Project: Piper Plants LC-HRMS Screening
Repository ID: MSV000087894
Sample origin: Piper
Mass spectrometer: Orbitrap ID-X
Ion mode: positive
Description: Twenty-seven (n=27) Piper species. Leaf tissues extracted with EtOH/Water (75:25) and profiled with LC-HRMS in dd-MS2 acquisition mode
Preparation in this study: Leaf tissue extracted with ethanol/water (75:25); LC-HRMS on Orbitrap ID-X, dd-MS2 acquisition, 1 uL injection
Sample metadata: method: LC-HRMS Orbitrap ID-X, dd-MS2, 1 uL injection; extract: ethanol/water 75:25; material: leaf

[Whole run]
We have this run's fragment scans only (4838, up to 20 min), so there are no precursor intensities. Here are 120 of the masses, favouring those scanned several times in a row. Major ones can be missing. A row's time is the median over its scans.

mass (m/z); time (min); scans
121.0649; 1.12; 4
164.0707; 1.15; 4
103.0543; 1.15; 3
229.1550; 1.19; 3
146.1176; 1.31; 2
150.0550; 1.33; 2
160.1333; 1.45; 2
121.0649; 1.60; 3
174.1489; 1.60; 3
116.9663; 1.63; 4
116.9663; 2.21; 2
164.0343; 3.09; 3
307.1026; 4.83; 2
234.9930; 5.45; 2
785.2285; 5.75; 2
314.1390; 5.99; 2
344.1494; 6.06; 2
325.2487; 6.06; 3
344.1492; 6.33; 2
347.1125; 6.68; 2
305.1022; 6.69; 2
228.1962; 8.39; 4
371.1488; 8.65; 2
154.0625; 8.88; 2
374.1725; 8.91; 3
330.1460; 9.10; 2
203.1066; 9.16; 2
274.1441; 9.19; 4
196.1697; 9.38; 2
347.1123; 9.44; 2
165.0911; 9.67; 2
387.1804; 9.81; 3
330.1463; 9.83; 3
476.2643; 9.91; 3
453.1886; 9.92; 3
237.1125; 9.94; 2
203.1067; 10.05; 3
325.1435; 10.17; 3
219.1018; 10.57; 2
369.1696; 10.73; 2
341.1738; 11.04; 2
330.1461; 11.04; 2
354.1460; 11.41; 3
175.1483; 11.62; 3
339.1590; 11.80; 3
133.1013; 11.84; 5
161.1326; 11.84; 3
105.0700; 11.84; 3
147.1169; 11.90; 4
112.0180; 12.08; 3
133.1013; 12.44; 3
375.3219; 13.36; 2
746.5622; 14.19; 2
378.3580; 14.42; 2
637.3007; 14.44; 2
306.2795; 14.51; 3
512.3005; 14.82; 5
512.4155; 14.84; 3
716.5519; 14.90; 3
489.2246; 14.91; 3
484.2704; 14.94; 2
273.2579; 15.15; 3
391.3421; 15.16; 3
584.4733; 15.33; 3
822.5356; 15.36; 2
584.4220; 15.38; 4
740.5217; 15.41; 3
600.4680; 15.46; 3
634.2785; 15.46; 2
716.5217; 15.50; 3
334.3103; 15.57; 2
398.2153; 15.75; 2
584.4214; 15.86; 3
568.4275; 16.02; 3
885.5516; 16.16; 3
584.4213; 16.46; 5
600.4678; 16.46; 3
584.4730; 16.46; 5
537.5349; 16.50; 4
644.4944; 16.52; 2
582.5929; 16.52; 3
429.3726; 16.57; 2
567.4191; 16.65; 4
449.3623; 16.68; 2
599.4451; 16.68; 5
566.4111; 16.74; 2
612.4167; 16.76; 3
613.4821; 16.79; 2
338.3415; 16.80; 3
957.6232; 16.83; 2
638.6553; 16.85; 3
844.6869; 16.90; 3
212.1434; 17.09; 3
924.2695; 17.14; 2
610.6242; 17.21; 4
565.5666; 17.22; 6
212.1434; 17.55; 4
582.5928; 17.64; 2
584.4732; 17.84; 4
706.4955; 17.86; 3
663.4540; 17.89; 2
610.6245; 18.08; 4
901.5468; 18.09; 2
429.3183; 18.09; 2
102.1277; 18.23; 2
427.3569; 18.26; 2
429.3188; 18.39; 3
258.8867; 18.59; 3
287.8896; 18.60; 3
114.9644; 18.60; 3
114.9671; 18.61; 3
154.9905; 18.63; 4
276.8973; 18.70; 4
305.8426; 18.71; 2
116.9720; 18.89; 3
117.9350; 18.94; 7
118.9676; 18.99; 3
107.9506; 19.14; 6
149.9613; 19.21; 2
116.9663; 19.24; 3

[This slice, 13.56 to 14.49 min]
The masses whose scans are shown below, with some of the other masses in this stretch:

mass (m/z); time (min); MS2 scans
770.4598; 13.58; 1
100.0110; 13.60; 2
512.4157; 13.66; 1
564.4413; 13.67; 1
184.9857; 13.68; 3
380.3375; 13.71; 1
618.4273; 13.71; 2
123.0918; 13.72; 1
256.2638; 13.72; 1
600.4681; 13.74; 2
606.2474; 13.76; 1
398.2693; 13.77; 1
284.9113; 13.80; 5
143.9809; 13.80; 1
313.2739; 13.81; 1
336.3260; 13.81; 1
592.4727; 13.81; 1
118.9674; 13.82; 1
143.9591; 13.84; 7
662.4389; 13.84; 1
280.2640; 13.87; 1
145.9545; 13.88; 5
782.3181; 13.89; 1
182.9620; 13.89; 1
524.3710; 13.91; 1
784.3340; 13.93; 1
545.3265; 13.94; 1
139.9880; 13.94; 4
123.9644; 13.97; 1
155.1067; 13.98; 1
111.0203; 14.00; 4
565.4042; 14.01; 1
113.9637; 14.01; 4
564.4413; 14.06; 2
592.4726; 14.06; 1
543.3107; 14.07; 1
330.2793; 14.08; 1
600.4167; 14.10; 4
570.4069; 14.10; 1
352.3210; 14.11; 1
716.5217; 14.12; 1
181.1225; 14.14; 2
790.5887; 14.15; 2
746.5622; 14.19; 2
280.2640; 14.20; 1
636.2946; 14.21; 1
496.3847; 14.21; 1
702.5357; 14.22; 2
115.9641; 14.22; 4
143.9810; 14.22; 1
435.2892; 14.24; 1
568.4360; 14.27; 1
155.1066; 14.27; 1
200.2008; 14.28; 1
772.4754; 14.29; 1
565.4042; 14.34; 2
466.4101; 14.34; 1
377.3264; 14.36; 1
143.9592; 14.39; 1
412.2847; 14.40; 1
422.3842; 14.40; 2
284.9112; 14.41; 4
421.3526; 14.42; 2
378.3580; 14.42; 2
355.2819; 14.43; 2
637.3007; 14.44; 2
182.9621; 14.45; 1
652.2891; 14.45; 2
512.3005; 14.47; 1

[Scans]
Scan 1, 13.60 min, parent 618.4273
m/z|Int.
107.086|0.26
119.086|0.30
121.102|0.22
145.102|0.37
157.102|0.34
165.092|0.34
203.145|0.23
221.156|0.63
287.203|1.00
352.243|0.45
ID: No formula scored well. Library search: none.

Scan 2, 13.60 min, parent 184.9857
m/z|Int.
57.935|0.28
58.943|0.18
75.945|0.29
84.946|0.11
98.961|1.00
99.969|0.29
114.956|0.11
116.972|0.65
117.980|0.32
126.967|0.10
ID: Reads as inorganic or metal-containing ion.

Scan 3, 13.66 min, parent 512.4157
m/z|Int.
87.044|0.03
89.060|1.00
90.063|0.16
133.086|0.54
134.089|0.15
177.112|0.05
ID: [M+NH4]+ of C26H54O8; a weak lead is Dodecylheptaglycol, CCCCCCCCCCCCOCCOCCOCCOCCOCCOCCOCCO or something close to it. Likely class: Organooxygen compounds.
Peak formulas, by exact mass:
  89.060 = C4H9O2+
  133.086 = C6H13O3+
  177.112 = C8H17O4+
Ranked candidates for C26H54O8 [M+NH4]+:
  Dodecylheptaglycol, CCCCCCCCCCCCOCCOCCOCCOCCOCCOCCOCCO 0.34
  none of these 0.66

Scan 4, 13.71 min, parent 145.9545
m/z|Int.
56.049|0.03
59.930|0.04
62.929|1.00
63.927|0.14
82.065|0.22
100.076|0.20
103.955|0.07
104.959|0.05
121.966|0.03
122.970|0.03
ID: No formula scored well. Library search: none.

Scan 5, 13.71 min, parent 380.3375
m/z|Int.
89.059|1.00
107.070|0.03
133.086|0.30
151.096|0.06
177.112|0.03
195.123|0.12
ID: [M+NH4]+ of C20H42O5; a weak lead is 3,6,9,12-Tetraoxatetracosan-1-ol, CCCCCCCCCCCCOCCOCCOCCOCCO or something close to it. Likely class: Organooxygen compounds.
Peak formulas, by exact mass:
  151.096 = C6H15O4+
  195.123 = C8H19O5+

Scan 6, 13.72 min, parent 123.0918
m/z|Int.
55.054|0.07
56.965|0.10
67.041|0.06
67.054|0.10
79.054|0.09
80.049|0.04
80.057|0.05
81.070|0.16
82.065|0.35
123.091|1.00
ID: Ranked ion formulas (unconfirmed): C7H11N2+ 0.89. The first would be C7H10N2 as [M+H]+. If C7H11N2+: assigned ions: 82.065 C5H8N+, 81.070 C6H9+, 80.049 C5H6N+, 79.054 C6H7+, 67.054 C5H7+, 55.054 C4H7+. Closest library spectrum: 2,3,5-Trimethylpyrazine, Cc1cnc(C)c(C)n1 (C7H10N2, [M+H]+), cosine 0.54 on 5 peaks; too weak to name it.

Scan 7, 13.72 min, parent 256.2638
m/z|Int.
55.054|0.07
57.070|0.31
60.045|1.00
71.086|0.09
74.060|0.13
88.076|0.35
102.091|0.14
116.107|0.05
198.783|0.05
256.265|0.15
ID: [M+H]+ of C16H33NO; probably N-tetradecylacetamide, CCCCCCCCCCCCCCNC(C)=O or a near isomer.
Peak formulas, by exact mass:
  55.054 = C4H7+
  57.070 = C4H9+
  60.045 = C2H6NO+
  71.086 = C5H11+
  74.060 = C3H8NO+
  88.076 = C4H10NO+
  102.091 = C5H12NO+
  116.107 = C6H14NO+
  256.265 = C16H34NO+ precursor

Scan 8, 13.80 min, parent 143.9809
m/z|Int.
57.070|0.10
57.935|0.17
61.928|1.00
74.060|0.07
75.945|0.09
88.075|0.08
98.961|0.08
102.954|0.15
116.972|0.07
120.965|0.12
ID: Reads as inorganic or metal-containing ion.

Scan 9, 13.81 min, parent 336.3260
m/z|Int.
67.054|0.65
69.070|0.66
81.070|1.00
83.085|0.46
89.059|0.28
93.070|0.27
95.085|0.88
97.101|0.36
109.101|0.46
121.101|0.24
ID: Tentatively the lipid FA 22:2 amide (C22H41NO, [M+H]+).
Peak formulas, by exact mass:
  67.054 = C5H7+
  69.070 = C5H9+
  81.070 = C6H9+
  83.085 = C6H11+
  93.070 = C7H9+
  95.085 = C7H11+
  97.101 = C7H13+
  109.101 = C8H13+
  121.101 = C9H13+

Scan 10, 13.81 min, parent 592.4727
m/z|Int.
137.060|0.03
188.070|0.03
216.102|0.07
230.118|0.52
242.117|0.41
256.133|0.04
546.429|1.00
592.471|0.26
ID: Losses from the precursor: C2H6O to 546.429. Ranked ion formulas (unconfirmed): C39H62NO3+ 0.90. If C39H62NO3+: fragments: 546.429 C37H56NO2+, 256.133 C16H18NO2+, 242.117 C15H16NO2+, 230.118 C14H16NO2+, 216.102 C13H14NO2+. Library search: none.

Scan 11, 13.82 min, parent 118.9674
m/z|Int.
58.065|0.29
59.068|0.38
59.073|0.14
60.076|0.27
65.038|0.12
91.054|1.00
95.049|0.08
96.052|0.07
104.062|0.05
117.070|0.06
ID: No formula scored well. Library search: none.

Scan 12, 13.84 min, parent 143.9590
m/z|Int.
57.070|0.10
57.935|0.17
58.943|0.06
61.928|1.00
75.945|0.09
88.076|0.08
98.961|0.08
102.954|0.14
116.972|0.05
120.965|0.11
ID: Reads as inorganic or metal-containing ion.

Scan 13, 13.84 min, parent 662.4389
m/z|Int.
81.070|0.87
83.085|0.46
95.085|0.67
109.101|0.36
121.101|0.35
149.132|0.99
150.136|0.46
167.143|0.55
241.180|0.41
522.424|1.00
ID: Small ions: 167.143 C11H19O+, 149.132 C11H17+, 121.101 C9H13+, 109.101 C8H13+, 95.085 C7H11+, 83.085 C6H11+, 81.070 C6H9+. Ranked ion formulas (unconfirmed): C36H60N3O8+ 0.12. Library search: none.

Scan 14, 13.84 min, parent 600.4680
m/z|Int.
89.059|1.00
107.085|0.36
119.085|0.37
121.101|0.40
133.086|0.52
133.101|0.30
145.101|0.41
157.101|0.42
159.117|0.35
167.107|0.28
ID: [M+NH4]+ of C30H62O10; probably Polidocanol, CCCCCCCCCCCCOCCOCCOCCOCCOCCOCCOCCOCCOCCO or a near isomer. A better scan would help confirm this.
Peak formulas, by exact mass:
  89.059 = C4H9O2+
  107.085 = C8H11+
  119.085 = C9H11+
  121.101 = C9H13+
  133.086 = C6H13O3+
  133.101 = C10H13+
  145.101 = C11H13+
  157.101 = C12H13+
  159.117 = C12H15+
  167.107 = C10H15O2+

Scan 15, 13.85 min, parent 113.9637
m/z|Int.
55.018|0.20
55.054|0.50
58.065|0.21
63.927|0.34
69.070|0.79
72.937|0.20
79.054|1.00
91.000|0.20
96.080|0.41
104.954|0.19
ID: No formula scored well. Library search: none.

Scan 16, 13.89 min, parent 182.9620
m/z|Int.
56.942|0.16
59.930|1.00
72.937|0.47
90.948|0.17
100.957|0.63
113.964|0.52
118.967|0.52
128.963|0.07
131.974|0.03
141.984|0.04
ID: Reads as inorganic or metal-containing ion.

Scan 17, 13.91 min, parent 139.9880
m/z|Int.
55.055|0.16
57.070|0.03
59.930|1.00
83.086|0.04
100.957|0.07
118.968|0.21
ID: Reads as inorganic or metal-containing ion. A better scan would help confirm this.

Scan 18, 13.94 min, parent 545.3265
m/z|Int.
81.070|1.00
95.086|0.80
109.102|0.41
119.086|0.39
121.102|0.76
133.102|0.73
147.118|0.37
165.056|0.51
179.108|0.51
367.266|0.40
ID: Small ions: 95.086 C7H11+, 81.070 C6H9+. No formula scored well. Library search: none.

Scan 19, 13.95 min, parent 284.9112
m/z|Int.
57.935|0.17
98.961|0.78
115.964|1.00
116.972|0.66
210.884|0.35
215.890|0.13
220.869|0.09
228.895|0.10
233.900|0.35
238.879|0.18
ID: Reads as inorganic or metal-containing ion.

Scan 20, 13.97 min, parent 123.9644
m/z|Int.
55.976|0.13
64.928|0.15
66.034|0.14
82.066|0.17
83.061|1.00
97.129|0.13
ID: No formula scored well. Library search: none.

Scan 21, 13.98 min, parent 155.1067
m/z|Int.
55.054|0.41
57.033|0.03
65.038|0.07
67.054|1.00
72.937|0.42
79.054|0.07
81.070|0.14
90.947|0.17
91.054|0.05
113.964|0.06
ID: Ion C9H15O2+, likely [M+H]+ of C9H14O2; structure open.
Peak formulas, by exact mass:
  55.054 = C4H7+
  65.038 = C5H5+ loss of C4H10O2
  67.054 = C5H7+ loss of C4H8O2
  79.054 = C6H7+ loss of C3H8O2
  81.070 = C6H9+ loss of C3H6O2
  91.054 = C7H7+

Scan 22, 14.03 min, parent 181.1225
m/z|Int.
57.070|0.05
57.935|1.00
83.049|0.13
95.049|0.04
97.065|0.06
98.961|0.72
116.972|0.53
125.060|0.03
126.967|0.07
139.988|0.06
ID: Ion formula probably C11H17O2+. This spectrum alone may not be enough to confirm it. Much of the strong signal is not assigned to this ion.

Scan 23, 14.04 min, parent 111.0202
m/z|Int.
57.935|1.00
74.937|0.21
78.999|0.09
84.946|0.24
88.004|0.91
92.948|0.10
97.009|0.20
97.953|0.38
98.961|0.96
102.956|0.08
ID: Reads as inorganic or metal-containing ion.

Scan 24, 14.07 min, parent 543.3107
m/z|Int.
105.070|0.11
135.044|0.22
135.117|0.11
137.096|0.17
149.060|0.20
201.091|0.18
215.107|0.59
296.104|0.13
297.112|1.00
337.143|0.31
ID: Ranked ion formulas (unconfirmed): C35H43O5+ 0.75. If C35H43O5+: fragment formulas: 337.143 C21H21O4+, 297.112 C18H17O4+, 215.107 C14H15O2+, 201.091 C13H13O2+, 149.060 C9H9O2+, 137.096 C9H13O+, 135.117 C10H15+, 135.044 C8H7O2+, 105.070 C8H9+. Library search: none.

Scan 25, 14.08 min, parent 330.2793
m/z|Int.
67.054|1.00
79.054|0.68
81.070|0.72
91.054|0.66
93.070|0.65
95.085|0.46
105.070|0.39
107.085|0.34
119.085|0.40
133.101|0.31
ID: Composition C22H36NO+; not identified further.
Peak formulas, by exact mass:
  67.054 = C5H7+
  79.054 = C6H7+
  81.070 = C6H9+
  91.054 = C7H7+
  93.070 = C7H9+
  95.085 = C7H11+
  105.070 = C8H9+
  107.085 = C8H11+
  119.085 = C9H11+
  133.101 = C10H13+

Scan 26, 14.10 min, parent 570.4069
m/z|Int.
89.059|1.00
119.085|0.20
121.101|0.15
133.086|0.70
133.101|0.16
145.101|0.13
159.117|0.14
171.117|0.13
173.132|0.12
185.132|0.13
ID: Small ions: 173.132 C13H17+, 171.117 C13H15+, 159.117 C12H15+, 145.101 C11H13+, 133.101 C10H13+, 133.086 C6H13O3+, 121.101 C9H13+, 119.085 C9H11+, 89.059 C4H9O2+. No formula scored well. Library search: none.

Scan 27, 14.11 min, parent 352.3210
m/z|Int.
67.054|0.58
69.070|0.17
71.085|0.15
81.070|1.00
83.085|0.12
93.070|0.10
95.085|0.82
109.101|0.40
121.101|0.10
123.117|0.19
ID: Ion C22H42NO2+, likely [M+NH4]+ of C22H38O2; structure open. Likely class: Fatty Acyls.
Peak formulas, by exact mass:
  67.054 = C5H7+
  69.070 = C5H9+
  71.085 = C5H11+
  81.070 = C6H9+
  83.085 = C6H11+
  93.070 = C7H9+
  95.085 = C7H11+
  109.101 = C8H13+
  121.101 = C9H13+
  123.117 = C9H15+

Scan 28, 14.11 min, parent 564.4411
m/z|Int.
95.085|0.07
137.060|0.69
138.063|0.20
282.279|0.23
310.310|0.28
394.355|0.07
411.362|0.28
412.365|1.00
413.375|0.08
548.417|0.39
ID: Ion formula probably C37H58NO3+. A better scan would help confirm this. Much of the strong signal is not assigned to this ion.

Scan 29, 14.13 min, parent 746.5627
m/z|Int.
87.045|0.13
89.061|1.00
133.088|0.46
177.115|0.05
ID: Ion formula probably C37H80NO13+. This spectrum alone may not be enough to confirm it.

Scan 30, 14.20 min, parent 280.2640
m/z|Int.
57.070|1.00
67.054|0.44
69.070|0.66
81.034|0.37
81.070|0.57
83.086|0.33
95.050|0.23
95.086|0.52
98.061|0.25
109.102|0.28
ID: Tentatively the lipid FA 14:2 amide of isobutylamine (C18H33NO, [M+H]+).
Peak formulas, by exact mass:
  57.070 = C4H9+
  67.054 = C5H7+
  69.070 = C5H9+
  81.034 = C5H5O+
  81.070 = C6H9+
  83.086 = C6H11+
  95.050 = C6H7O+
  95.086 = C7H11+
  98.061 = C5H8NO+
  109.102 = C8H13+

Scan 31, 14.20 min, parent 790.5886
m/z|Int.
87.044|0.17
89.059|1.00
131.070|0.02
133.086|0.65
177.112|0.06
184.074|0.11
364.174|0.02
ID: Ion formula probably C39H84NO14+.
Peak formulas, by exact mass:
  87.044 = C4H7O2+
  89.059 = C4H9O2+
  133.086 = C6H13O3+
  177.112 = C8H17O4+
Ranked candidates for C39H80O14 [M+NH4]+:
  CCCCCCCCCCCCCOCCOCCOCCOCCOCCOCCOCCOCCOCCOCCOCCOCCOCCO 0.47
  none of these 0.53

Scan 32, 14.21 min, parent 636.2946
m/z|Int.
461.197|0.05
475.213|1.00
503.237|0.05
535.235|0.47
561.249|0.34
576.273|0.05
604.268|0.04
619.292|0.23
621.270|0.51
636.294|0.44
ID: Ranked ion formulas (unconfirmed): C31H46N3O9S+ 0.09; C39H42NO7+ 0.08. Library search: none.

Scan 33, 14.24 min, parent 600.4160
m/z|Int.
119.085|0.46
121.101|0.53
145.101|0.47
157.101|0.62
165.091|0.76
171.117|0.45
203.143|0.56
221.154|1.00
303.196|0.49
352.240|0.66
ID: Small ions: 171.117 C13H15+, 165.091 C10H13O2+, 157.101 C12H13+, 145.101 C11H13+, 121.101 C9H13+, 119.085 C9H11+. No formula scored well. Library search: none.

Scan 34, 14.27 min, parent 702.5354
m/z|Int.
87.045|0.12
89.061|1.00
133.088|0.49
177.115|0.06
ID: Ion formula probably C35H76NO12+.

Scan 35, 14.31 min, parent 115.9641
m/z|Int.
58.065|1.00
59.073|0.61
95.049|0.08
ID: No formula scored well. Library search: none.

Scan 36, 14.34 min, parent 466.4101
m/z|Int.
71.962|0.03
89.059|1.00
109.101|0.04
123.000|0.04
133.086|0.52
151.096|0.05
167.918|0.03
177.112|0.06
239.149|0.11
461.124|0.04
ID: Ion C25H56NO6+, likely [M+NH4]+ of C25H52O6; structure open.
Peak formulas, by exact mass:
  151.096 = C6H15O4+
  239.149 = C10H23O6+
Ranked candidates for C25H52O6 [M+NH4]+:
  CCCCCCCCCCCCCCCOCCOCCOCCOCCOCCO 0.29
  CCCCCCCCCCCCCC(C)OCCOCCOCCOCCOCCO (in silico) 0.06
  none of these 0.65

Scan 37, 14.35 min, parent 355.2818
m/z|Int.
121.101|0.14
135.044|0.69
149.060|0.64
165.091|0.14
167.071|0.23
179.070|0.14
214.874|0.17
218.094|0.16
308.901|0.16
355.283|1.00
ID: Small ions: 121.101 C9H13+. No formula scored well. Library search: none.

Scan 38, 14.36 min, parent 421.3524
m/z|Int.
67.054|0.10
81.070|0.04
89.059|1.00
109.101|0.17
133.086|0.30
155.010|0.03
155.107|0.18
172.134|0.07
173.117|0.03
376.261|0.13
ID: Ion C23H49O6+, likely [M+H]+ of C23H48O6; structure open. Likely class: Organooxygen compounds.
Peak formulas, by exact mass:
  67.054 = C5H7+
  81.070 = C6H9+
  109.101 = C8H13+
  155.107 = C9H15O2+
Ranked candidates for C23H48O6 [M+H]+:
  2-[2-[2-[2-(2-tridecoxyethoxy)ethoxy]ethoxy]ethoxy]ethanol, CCCCCCCCCCCCCOCCOCCOCCOCCOCCO 0.24
  none of these 0.76

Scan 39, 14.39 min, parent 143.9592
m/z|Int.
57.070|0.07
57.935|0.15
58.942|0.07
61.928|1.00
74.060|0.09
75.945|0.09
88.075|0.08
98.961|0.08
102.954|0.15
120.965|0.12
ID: Reads as inorganic or metal-containing ion.

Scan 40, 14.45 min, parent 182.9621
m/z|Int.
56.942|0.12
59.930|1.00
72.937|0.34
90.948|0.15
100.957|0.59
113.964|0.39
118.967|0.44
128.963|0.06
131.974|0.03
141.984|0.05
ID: Reads as inorganic or metal-containing ion.

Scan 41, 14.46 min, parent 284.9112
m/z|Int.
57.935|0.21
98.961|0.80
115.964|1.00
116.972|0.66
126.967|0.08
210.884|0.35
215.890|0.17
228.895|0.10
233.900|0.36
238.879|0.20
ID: Reads as inorganic or metal-containing ion.

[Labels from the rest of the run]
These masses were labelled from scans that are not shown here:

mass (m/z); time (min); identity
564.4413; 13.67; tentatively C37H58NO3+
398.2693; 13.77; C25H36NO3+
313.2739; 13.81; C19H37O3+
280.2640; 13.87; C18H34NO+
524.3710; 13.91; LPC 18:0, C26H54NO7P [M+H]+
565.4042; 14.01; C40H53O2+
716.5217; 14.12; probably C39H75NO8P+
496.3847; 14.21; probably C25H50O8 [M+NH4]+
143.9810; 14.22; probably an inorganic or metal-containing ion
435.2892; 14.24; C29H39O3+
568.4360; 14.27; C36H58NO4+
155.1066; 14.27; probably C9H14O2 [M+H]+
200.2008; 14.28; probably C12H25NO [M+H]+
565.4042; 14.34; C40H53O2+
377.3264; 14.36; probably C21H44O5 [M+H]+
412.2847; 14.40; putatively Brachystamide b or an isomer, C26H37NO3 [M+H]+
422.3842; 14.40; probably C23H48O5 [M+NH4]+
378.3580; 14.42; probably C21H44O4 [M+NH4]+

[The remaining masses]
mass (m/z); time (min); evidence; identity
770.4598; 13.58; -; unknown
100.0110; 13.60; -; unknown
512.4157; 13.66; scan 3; tentatively Dodecylheptaglycol or an isomer, C26H54O8 [M+NH4]+, usually a lab contaminant
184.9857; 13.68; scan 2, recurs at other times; probably an inorganic or metal-containing ion (perhaps background, or a peak's tail)
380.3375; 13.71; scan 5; tentatively 3,6,9,12-Tetraoxatetracosan-1-ol or an isomer, C20H42O5 [M+NH4]+, usually a lab contaminant
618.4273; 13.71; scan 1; unknown
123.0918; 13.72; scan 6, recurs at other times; unknown (perhaps background, or a peak's tail)
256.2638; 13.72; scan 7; likely N-tetradecylacetamide or an isomer, C16H33NO [M+H]+, usually a lab contaminant
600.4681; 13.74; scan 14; likely Polidocanol or an isomer, C30H62O10 [M+NH4]+, usually a lab contaminant
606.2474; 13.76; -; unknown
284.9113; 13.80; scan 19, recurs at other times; probably an inorganic or metal-containing ion (perhaps background, or a peak's tail)
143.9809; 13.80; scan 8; probably an inorganic or metal-containing ion
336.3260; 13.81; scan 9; tentatively FA 22:2 amide, C22H41NO [M+H]+, usually a lab contaminant
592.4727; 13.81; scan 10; unknown
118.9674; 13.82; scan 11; unknown
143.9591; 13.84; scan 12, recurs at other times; probably an inorganic or metal-containing ion (perhaps background, or a peak's tail)
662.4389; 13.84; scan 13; unknown
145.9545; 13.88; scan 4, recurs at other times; unknown (perhaps background, or a peak's tail)
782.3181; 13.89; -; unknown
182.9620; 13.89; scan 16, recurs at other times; probably an inorganic or metal-containing ion (perhaps background, or a peak's tail)
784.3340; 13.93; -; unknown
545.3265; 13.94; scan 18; unknown
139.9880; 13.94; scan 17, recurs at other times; probably an inorganic or metal-containing ion (perhaps background, or a peak's tail)
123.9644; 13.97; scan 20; unknown
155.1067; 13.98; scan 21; probably C9H14O2 [M+H]+
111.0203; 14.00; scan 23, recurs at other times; probably an inorganic or metal-containing ion (perhaps background, or a peak's tail)
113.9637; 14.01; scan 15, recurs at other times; unknown (perhaps background, or a peak's tail)
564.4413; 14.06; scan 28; tentatively C37H58NO3+ (the spectrum may be mixed)
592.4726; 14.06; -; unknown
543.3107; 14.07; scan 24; unknown
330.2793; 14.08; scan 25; C22H36NO+
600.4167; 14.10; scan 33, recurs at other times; unknown (perhaps background, or a peak's tail)
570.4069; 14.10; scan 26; unknown
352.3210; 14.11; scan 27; probably C22H38O2 [M+NH4]+
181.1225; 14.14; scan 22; tentatively C11H17O2+ (the spectrum may be mixed)
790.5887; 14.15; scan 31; tentatively C39H84NO14+
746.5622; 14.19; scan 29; tentatively C37H80NO13+
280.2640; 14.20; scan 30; tentatively FA 14:2 amide of isobutylamine, C18H33NO [M+H]+
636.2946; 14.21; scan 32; unknown
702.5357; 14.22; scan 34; tentatively C35H76NO12+
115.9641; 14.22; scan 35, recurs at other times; unknown (perhaps background, or a peak's tail)
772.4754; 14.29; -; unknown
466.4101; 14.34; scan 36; probably C25H52O6 [M+NH4]+
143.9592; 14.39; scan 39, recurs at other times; probably an inorganic or metal-containing ion (perhaps background, or a peak's tail)
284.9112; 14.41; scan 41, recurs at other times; probably an inorganic or metal-containing ion (perhaps background, or a peak's tail)
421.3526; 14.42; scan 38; probably C23H48O6 [M+H]+
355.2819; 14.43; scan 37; unknown
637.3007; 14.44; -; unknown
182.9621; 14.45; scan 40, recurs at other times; probably an inorganic or metal-containing ion (perhaps background, or a peak's tail)
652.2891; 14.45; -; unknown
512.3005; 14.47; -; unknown